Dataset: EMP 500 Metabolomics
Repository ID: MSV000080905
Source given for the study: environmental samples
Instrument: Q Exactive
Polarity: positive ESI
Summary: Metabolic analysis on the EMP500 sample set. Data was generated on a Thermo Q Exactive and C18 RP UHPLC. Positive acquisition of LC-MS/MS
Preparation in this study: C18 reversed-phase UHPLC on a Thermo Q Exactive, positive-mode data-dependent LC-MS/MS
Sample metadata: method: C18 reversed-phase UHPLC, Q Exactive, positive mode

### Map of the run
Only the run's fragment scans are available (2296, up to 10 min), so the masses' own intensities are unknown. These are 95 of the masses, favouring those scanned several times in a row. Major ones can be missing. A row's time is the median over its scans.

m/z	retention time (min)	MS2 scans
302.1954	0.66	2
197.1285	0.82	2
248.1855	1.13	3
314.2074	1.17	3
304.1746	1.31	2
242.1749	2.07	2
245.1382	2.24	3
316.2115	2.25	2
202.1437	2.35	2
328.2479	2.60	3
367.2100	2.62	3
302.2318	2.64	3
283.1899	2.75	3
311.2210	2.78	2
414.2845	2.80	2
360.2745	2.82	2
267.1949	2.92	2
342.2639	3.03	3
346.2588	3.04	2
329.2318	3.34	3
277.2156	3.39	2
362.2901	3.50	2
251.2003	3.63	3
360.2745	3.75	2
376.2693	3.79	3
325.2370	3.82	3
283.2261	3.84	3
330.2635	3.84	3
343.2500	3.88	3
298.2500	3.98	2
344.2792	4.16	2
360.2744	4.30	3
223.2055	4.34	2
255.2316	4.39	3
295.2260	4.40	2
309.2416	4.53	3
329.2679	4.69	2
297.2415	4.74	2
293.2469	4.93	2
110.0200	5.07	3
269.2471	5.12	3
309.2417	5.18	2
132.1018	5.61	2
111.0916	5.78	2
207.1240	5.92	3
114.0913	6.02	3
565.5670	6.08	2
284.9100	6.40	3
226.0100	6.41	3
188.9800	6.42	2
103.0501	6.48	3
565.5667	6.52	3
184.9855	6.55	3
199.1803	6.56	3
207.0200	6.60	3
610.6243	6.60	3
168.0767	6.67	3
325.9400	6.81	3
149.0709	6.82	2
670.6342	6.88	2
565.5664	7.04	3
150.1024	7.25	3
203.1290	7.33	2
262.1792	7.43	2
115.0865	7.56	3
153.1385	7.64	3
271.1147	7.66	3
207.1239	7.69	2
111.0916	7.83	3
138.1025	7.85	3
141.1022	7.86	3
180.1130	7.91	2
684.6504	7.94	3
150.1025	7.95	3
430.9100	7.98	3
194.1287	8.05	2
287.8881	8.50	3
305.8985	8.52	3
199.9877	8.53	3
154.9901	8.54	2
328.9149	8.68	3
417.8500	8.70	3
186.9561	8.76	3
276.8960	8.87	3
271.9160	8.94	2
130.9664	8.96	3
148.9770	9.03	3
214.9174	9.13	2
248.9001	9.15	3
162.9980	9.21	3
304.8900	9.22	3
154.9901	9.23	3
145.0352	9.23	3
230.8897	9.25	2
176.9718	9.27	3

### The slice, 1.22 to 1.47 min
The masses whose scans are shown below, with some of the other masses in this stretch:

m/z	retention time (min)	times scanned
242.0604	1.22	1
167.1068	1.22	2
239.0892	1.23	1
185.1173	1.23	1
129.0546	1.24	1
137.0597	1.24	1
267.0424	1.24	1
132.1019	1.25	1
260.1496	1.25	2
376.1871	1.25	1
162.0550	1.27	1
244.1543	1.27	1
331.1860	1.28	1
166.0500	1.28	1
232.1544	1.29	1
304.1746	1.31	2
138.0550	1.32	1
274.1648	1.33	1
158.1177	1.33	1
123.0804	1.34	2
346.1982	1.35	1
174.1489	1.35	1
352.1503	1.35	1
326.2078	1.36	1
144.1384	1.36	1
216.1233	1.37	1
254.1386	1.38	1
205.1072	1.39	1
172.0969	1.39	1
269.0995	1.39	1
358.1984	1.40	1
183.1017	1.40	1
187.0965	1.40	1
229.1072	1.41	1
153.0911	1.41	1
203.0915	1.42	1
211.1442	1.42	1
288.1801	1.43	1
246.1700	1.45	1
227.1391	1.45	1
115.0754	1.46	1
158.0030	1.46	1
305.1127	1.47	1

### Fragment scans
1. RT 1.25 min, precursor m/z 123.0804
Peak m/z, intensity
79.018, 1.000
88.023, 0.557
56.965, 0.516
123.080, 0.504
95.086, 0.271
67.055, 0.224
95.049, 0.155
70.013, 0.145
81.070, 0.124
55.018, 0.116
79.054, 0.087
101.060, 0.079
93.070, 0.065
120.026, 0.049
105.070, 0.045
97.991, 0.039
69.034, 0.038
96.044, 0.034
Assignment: Likely formula C8H10O ([M+H]+, ion C8H11O+). (p = 0.95).
Annotated peaks: 55.018 = C3H3O+ loss of C5H8 | 67.055 = C5H7+ loss of C3H4O | 79.018 = C5H3O+ loss of C3H8 | 79.054 = C6H7+ loss of C2H4O | 81.070 = C6H9+ loss of C2H2O | 93.070 = C7H9+ loss of CH2O | 95.049 = C6H7O+ loss of C2H4 | 95.086 = C7H11+ loss of CO | 105.070 = C8H9+ loss of H2O | 123.080 = C8H11O+ (precursor)

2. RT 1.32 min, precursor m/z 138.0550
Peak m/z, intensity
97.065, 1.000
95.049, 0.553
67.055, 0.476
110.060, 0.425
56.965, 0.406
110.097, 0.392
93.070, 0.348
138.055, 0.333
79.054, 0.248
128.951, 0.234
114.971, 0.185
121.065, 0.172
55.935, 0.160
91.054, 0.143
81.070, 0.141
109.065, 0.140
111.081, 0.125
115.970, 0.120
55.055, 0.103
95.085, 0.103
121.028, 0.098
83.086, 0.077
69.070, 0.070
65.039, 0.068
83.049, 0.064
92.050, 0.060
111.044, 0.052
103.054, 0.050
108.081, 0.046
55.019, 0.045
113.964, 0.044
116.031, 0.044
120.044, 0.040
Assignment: The ion is C7H8NO2+. Some main peaks are unassigned, so the spectrum may be mixed.

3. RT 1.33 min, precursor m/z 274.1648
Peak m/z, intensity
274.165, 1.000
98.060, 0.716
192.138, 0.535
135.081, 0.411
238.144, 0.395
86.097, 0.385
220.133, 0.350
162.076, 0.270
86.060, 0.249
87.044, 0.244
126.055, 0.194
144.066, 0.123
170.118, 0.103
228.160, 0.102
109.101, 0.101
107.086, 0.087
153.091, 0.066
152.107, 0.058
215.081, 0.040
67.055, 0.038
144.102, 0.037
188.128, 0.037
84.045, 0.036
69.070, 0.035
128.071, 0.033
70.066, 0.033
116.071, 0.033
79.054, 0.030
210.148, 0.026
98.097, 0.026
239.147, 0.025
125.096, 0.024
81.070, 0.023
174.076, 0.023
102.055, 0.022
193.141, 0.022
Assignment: Likely formula C13H23NO5 ([M+H]+, ion C13H24NO5+). (p = 0.92). Class: Carboxylic acids and derivatives.
Annotated peaks: 67.055 = C5H7+ | 69.070 = C5H9+ | 70.066 = C4H8N+ | 79.054 = C6H7+ | 84.045 = C4H6NO+ | 86.060 = C4H8NO+ | 86.097 = C5H12N+ | 87.044 = C4H7O2+ | 98.060 = C5H8NO+ | 107.086 = C8H11+ | 109.101 = C8H13+ | 116.071 = C5H10NO2+ | 126.055 = C6H8NO2+ | 128.071 = C6H10NO2+ | 135.081 = C9H11O+ | 144.066 = C6H10NO3+ | 144.102 = C7H14NO2+ | 152.107 = C9H14NO+ | 153.091 = C9H13O2+ | 162.076 = C6H12NO4+ | 170.118 = C9H16NO2+ | 188.128 = C9H18NO3+ loss of C4H6O2 | 192.138 = C12H18NO+ | 220.133 = C13H18NO2+ loss of 3 H2O | 228.160 = C12H22NO3+ loss of CH2O2 | 238.144 = C13H20NO3+ loss of 2 H2O | 274.165 = C13H24NO5+ (precursor)

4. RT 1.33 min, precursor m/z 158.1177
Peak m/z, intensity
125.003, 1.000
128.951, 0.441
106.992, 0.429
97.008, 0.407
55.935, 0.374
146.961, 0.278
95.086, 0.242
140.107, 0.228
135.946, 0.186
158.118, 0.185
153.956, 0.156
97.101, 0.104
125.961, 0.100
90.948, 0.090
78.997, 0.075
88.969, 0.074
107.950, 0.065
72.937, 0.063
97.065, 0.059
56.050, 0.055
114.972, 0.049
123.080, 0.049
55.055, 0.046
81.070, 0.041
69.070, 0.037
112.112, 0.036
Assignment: The ion is C8H16NO2+. Some main peaks are unassigned, so the spectrum may be mixed.

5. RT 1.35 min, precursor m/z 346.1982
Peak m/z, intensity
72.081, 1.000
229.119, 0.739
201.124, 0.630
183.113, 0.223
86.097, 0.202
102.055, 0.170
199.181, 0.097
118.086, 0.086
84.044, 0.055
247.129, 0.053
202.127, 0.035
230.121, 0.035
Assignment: Likely formula C15H27N3O6 ([M+H]+, ion C15H28N3O6+). (p = 1.00).
Annotated peaks: 72.081 = C4H10N+ | 84.044 = C4H6NO+ | 86.097 = C5H12N+ | 102.055 = C4H8NO2+ | 118.086 = C5H12NO2+ | 183.113 = C9H15N2O2+ | 199.181 = C11H23N2O+ | 201.124 = C9H17N2O3+ | 229.119 = C10H17N2O4+ | 247.129 = C10H19N2O5+ loss of C5H9NO
Possible structures for C15H27N3O6 [M+H]+ (probability): Val-Glu-Val, CC(C)C(N)C(=O)NC(CCC(=O)O)C(=O)NC(C(=O)O)C(C)C: 0.28 | Glu-Val-Val, CC(C)C(NC(=O)C(NC(=O)C(N)CCC(=O)O)C(C)C)C(=O)O: 0.10 | other: 0.62

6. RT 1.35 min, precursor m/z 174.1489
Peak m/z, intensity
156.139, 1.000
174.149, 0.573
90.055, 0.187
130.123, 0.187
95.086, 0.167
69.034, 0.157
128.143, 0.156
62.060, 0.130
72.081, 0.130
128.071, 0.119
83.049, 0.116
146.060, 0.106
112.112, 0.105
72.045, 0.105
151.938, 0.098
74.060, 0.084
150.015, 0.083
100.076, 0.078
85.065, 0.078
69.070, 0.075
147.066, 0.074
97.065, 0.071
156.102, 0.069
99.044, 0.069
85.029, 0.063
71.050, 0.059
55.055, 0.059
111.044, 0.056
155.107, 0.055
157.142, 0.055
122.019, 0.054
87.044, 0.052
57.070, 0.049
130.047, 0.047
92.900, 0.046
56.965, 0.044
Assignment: Likely formula C9H19NO2 ([M+H]+, ion C9H20NO2+). (p = 0.90).
Annotated peaks: 55.055 = C4H7+ | 57.070 = C4H9+ | 62.060 = C2H8NO+ | 69.034 = C4H5O+ | 69.070 = C5H9+ | 71.050 = C4H7O+ | 72.045 = C3H6NO+ | 72.081 = C4H10N+ | 74.060 = C3H8NO+ | 83.049 = C5H7O+ | 85.029 = C4H5O2+ | 85.065 = C5H9O+ loss of C4H11NO | 87.044 = C4H7O2+ loss of C5H13N | 90.055 = C3H8NO2+ loss of C6H12 | 95.086 = C7H11+ | 97.065 = C6H9O+ | 100.076 = C5H10NO+ loss of C4H10O | 112.112 = C7H14N+ loss of C2H6O2 | 128.143 = C8H18N+ loss of CH2O2 | 130.123 = C7H16NO+ loss of C2H4O | 156.139 = C9H18NO+ loss of H2O | 174.149 = C9H20NO2+ (precursor)

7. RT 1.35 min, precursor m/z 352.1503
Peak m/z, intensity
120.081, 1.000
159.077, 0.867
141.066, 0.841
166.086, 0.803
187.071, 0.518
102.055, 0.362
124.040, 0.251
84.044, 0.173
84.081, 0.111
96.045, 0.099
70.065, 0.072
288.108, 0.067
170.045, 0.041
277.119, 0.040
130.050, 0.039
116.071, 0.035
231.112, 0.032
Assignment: [M+H]+ of C16H21N3O6; a weak lead is Gly-Glu-Phe, NCC(=O)NC(CCC(=O)O)C(=O)NC(Cc1ccccc1)C(=O)O or something close to it. (p = 0.68). Class: Carboxylic acids and derivatives.
Annotated peaks: 70.065 = C4H8N+ | 84.044 = C4H6NO+ | 84.081 = C5H10N+ | 96.045 = C5H6NO+ | 102.055 = C4H8NO2+ | 120.081 = C8H10N+ | 124.040 = C6H6NO2+ | 141.066 = C6H9N2O2+ | 159.077 = C6H11N2O3+ | 166.086 = C9H12NO2+ | 170.045 = C7H8NO4+ | 187.071 = C7H11N2O4+

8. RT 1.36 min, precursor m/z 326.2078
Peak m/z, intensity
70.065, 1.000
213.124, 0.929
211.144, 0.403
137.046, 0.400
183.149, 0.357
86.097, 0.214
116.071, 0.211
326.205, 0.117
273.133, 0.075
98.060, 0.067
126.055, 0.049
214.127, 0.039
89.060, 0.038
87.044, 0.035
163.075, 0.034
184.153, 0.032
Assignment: [M+H]+ of C16H27N3O4; a weak lead is Ile-Pro-Pro, CCC(C)C(N)C(=O)N1CCCC1C(=O)N1CCCC1C(=O)O or something close to it. (p = 0.55). Class: Polypeptides.
Annotated peaks: 70.065 = C4H8N+ | 86.097 = C5H12N+ | 98.060 = C5H8NO+ | 116.071 = C5H10NO2+ | 126.055 = C6H8NO2+ | 183.149 = C10H19N2O+ | 211.144 = C11H19N2O2+ | 213.124 = C10H17N2O3+ | 326.205 = C16H28N3O4+ (precursor)

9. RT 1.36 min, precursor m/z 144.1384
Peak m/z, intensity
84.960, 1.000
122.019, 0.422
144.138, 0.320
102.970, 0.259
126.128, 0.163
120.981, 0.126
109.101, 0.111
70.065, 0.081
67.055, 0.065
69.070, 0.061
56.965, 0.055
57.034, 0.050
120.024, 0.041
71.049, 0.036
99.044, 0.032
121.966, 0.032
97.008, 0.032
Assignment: Likely formula C8H17NO ([M+H]+, ion C8H18NO+). Some main peaks are unassigned, so the spectrum may be mixed.

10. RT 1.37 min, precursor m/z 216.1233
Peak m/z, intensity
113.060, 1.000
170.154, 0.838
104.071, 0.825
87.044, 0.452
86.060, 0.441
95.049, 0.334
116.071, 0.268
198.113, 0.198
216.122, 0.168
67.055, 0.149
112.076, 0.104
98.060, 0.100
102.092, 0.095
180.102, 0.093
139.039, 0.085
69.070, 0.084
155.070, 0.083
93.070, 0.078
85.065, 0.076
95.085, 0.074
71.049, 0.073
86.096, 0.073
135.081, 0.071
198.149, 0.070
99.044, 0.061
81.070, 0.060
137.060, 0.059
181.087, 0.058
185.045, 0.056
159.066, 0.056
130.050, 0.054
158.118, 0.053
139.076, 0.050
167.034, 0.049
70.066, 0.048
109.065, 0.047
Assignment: The ion is C10H18NO4+. (p = 1.00).
Annotated peaks: 67.055 = C5H7+ | 69.070 = C5H9+ | 70.066 = C4H8N+ | 71.049 = C4H7O+ | 81.070 = C6H9+ | 85.065 = C5H9O+ | 86.060 = C4H8NO+ | 86.096 = C5H12N+ | 87.044 = C4H7O2+ | 93.070 = C7H9+ | 95.049 = C6H7O+ | 95.085 = C7H11+ | 98.060 = C5H8NO+ | 99.044 = C5H7O2+ | 102.092 = C5H12NO+ | 104.071 = C4H10NO2+ | 109.065 = C7H9O+ | 112.076 = C6H10NO+ | 113.060 = C6H9O2+ | 116.071 = C5H10NO2+ | 130.050 = C5H8NO3+ loss of C5H10O | 135.081 = C9H11O+ | 137.060 = C8H9O2+ | 139.039 = C7H7O3+ | 139.076 = C8H11O2+ loss of C2H7NO2 | 155.070 = C8H11O3+ loss of C2H7NO | 158.118 = C8H16NO2+ loss of C2H2O2 | 159.066 = C7H11O4+ loss of C3H7N | 180.102 = C10H14NO2+ loss of 2 H2O | 181.087 = C10H13O3+ loss of H2O + NH3 | 198.113 = C10H16NO3+ loss of H2O | 216.122 = C10H18NO4+ (precursor)
Possible structures (probability): Fuscoatramide, CC(=CC(=O)NCCCC(=O)O)CCO as [M+H]+: 0.08 | Hopantenic acid, CC(C)(CO)C(O)C(=O)NCCCC(=O)O as [M+H-H2O]+: 0.06 | other: 0.86

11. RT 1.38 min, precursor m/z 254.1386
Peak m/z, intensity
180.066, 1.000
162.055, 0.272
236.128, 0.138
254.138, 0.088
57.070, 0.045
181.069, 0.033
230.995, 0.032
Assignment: Likely formula C13H19NO4 ([M+H]+, ion C13H20NO4+). (p = 0.93).
Annotated peaks: 57.070 = C4H9+ | 180.066 = C9H10NO3+ loss of C4H10O | 236.128 = C13H18NO3+ loss of H2O | 254.138 = C13H20NO4+ (precursor)
Possible structures for C13H19NO4 [M+H]+ (probability): Hantzsch ester, CCOC(=O)C1=C(C)NC(C)=C(C(=O)OCC)C1: 0.16 | other: 0.84

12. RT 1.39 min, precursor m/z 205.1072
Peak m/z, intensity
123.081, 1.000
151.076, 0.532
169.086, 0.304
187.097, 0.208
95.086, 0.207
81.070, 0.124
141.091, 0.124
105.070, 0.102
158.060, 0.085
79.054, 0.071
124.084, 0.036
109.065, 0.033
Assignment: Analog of Hydroxysebacic acid (O=C(O)CCCCCCC(O)CC(=O)O); mass difference -14.0157, -CH2. Formula C9H16O5, [M+H]+. The link is tentative.
Annotated peaks: 79.054 = C6H7+ | 81.070 = C6H9+ | 95.086 = C7H11+ | 105.070 = C8H9+ | 109.065 = C7H9O+ | 123.081 = C8H11O+ | 141.091 = C8H13O2+ loss of CH2O2 + H2O | 151.076 = C9H11O2+ loss of 3 H2O | 169.086 = C9H13O3+ loss of 2 H2O | 187.097 = C9H15O4+ loss of H2O

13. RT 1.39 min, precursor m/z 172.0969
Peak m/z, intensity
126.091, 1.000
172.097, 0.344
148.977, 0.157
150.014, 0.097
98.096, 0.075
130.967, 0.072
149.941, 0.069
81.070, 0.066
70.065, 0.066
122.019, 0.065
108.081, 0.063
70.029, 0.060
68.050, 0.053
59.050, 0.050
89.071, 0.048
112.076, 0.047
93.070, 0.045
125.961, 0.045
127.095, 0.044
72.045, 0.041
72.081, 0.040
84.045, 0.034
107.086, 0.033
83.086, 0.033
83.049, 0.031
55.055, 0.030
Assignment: The ion is C8H14NO3+. (p = 1.00).
Annotated peaks: 59.050 = C3H7O+ | 68.050 = C4H6N+ | 70.029 = C3H4NO+ | 70.065 = C4H8N+ | 72.045 = C3H6NO+ | 72.081 = C4H10N+ | 81.070 = C6H9+ loss of C2H5NO3 | 93.070 = C7H9+ loss of CH5NO3 | 98.096 = C6H12N+ loss of C2H2O3 | 108.081 = C7H10N+ loss of CH2O2 + H2O | 112.076 = C6H10NO+ loss of C2H4O2 | 126.091 = C7H12NO+ loss of CH2O2 | 172.097 = C8H14NO3+ (precursor)

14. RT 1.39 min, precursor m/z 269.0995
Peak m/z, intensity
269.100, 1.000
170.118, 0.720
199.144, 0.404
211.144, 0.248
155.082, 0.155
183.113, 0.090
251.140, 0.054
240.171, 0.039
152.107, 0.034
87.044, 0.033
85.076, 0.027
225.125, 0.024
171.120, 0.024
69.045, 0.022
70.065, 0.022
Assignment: Tentative composition C11H18NaO6+. Another ion of the same compound would help confirm this.

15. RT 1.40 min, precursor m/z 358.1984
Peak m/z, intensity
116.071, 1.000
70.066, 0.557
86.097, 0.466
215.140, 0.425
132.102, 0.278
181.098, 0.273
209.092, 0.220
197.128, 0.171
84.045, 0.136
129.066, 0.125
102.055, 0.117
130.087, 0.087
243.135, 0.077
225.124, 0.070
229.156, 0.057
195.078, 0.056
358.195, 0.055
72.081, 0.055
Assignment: Likely formula C16H27N3O6 ([M+H]+, ion C16H28N3O6+). (p = 0.99).
Annotated peaks: 70.066 = C4H8N+ | 72.081 = C4H10N+ | 84.045 = C4H6NO+ | 86.097 = C5H12N+ | 102.055 = C4H8NO2+ | 116.071 = C5H10NO2+ | 129.066 = C5H9N2O2+ | 130.087 = C6H12NO2+ | 132.102 = C6H14NO2+ | 181.098 = C9H13N2O2+ | 197.128 = C10H17N2O2+ | 209.092 = C10H13N2O3+ | 215.140 = C10H19N2O3+ | 225.124 = C11H17N2O3+ | 243.135 = C11H19N2O4+ | 358.195 = C16H28N3O6+ (precursor)

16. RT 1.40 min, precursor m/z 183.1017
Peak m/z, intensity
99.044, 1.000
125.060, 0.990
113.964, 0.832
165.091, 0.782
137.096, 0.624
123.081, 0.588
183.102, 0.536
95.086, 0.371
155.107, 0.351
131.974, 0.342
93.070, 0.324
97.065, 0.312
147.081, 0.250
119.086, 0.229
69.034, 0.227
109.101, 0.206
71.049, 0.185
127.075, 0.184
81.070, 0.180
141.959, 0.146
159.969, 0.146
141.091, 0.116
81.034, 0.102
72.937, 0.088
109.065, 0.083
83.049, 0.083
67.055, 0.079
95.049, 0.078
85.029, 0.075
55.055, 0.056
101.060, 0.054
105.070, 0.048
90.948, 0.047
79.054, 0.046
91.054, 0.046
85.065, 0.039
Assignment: Likely formula C10H14O3 ([M+H]+, ion C10H15O3+). (p = 0.85).
Annotated peaks: 55.055 = C4H7+ | 67.055 = C5H7+ | 69.034 = C4H5O+ | 71.049 = C4H7O+ | 79.054 = C6H7+ | 81.034 = C5H5O+ | 81.070 = C6H9+ | 83.049 = C5H7O+ | 85.029 = C4H5O2+ loss of C6H10O | 91.054 = C7H7+ loss of C3H8O3 | 93.070 = C7H9+ loss of C3H6O3 | 95.049 = C6H7O+ loss of C4H8O2 | 95.086 = C7H11+ loss of C3H4O3 | 97.065 = C6H9O+ loss of C4H6O2 | 99.044 = C5H7O2+ loss of C5H8O | 101.060 = C5H9O2+ loss of C5H6O | 105.070 = C8H9+ loss of C2H6O3 | 109.065 = C7H9O+ loss of C3H6O2 | 109.101 = C8H13+ loss of C2H2O3 | 119.086 = C9H11+ loss of CH2O2 + H2O | 123.081 = C8H11O+ loss of C2H4O2 | 125.060 = C7H9O2+ loss of C3H6O | 127.075 = C7H11O2+ loss of C3H4O | 137.096 = C9H13O+ loss of CH2O2 | 141.091 = C8H13O2+ loss of C2H2O | 147.081 = C10H11O+ loss of 2 H2O | 155.107 = C9H15O2+ loss of CO | 165.091 = C10H13O2+ loss of H2O | 183.102 = C10H15O3+ (precursor)

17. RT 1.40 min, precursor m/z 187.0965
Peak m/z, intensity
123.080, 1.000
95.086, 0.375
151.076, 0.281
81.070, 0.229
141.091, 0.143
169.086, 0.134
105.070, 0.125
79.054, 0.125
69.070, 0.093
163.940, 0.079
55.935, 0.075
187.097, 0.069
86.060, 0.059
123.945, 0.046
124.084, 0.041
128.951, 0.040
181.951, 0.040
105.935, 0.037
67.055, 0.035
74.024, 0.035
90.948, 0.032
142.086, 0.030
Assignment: Appears at about the same time as scan 12, and the two masses fit one molecule, C9H16O5, as [M+H]+ there and [M+H-H2O]+ here. The ion is then C9H15O4+.
Annotated peaks: 69.070 = C5H9+ | 79.054 = C6H7+ | 81.070 = C6H9+ | 95.086 = C7H11+ loss of C2H4O4 | 105.070 = C8H9+ | 123.080 = C8H11O+ loss of CH2O2 + H2O | 141.091 = C8H13O2+ loss of CH2O2 | 151.076 = C9H11O2+ loss of 2 H2O | 169.086 = C9H13O3+ loss of H2O | 187.097 = C9H15O4+ (precursor)

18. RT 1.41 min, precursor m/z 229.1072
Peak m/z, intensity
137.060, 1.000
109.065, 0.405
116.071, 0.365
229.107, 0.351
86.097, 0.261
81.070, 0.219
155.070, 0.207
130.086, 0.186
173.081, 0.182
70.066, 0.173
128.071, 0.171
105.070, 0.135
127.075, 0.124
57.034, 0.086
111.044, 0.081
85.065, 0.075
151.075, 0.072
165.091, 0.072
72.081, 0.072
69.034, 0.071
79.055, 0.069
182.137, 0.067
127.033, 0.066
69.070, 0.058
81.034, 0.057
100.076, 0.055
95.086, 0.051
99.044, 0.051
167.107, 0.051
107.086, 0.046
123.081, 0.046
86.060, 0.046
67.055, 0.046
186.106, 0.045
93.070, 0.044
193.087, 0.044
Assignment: Fragments with one fitting formula: 155.070 C8H11O3+, 111.044 C6H7O2+, 109.065 C7H9O+, 105.070 C8H9+, 100.076 C5H10NO+, 99.044 C5H7O2+, 95.086 C7H11+, 86.097 C5H12N+, 85.065 C5H9O+, 81.070 C6H9+, 81.034 C5H5O+, 79.055 C6H7+, 72.081 C4H10N+, 70.066 C4H8N+, 69.070 C5H9+, 69.034 C4H5O+, 57.034 C3H5O+. Possible markers: 86.097 (leucine or isoleucine immonium), 70.066 (proline immonium). No formula scored well. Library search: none.

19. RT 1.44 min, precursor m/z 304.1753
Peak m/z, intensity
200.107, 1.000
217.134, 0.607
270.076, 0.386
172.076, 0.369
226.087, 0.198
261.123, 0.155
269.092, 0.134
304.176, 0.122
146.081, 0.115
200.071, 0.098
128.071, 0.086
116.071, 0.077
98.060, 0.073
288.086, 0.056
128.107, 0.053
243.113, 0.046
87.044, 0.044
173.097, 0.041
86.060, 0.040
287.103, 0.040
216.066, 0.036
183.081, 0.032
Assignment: Likely formula C14H25NO6 ([M+H]+, ion C14H26NO6+). This scan alone may not settle the call. (p = 0.92).
Annotated peaks: 86.060 = C4H8NO+ | 87.044 = C4H7O2+ | 98.060 = C5H8NO+ | 116.071 = C5H10NO2+ | 128.071 = C6H10NO2+ | 128.107 = C7H14NO+ | 146.081 = C6H12NO3+ | 172.076 = C11H10NO+ | 173.097 = C12H13O+ | 200.107 = C13H14NO+ | 304.176 = C14H26NO6+ (precursor)
Possible structures for C14H25NO6 [M+H]+ (probability): O=C(O)CC1(CNCC2(O)OCC(O)C2O)CCCCC1 (in silico): 0.13 | CC(C)CC1CC(=O)N(CC2(O)OCC(O)C(O)C2O)C1: 0.03 | other: 0.84

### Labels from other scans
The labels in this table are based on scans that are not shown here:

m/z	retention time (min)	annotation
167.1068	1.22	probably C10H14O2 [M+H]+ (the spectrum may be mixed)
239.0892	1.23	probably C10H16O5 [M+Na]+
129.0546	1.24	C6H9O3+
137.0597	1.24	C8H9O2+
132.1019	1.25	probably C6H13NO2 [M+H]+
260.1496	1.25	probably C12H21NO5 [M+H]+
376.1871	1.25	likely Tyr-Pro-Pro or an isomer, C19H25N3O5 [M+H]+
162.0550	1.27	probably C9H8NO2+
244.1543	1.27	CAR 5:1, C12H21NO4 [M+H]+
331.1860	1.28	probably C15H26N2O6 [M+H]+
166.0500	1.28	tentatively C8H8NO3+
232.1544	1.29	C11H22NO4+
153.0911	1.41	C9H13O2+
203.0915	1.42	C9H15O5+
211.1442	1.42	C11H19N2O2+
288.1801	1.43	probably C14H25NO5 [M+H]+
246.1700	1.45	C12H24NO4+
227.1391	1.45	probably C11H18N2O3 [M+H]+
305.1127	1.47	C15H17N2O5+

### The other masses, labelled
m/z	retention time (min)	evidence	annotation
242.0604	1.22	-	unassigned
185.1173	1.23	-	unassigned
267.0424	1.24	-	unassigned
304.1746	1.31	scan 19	probably C14H25NO6 [M+H]+
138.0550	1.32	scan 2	probably C7H8NO2+ (the spectrum may be mixed)
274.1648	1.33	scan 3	probably C13H23NO5 [M+H]+
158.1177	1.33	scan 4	probably C8H16NO2+ (the spectrum may be mixed)
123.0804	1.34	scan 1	probably C8H10O [M+H]+
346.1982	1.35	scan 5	probably C15H27N3O6 [M+H]+
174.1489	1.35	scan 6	probably C9H19NO2 [M+H]+
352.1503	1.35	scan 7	tentatively Gly-Glu-Phe or an isomer, C16H21N3O6 [M+H]+
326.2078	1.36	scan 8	tentatively Ile-Pro-Pro or an isomer, C16H27N3O4 [M+H]+
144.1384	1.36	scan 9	probably C8H17NO [M+H]+ (the spectrum may be mixed)
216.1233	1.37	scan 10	C10H18NO4+
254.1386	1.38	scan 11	probably C13H19NO4 [M+H]+
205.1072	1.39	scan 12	probably C9H16O5 [M+H]+
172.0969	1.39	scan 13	C8H14NO3+
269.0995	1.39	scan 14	tentatively C11H18NaO6+
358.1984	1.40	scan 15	probably C16H27N3O6 [M+H]+
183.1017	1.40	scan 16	probably C10H14O3 [M+H]+
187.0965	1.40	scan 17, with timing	probably [M+H-H2O]+ of the molecule that gives 205.1072 (C9H16O5)
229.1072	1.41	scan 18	unassigned
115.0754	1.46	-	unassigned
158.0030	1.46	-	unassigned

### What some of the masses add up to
- At 1.39 min, 2 masses probably come from one molecule, C9H16O5: 205.1072 [M+H]+ and 187.0965 [M+H-H2O]+.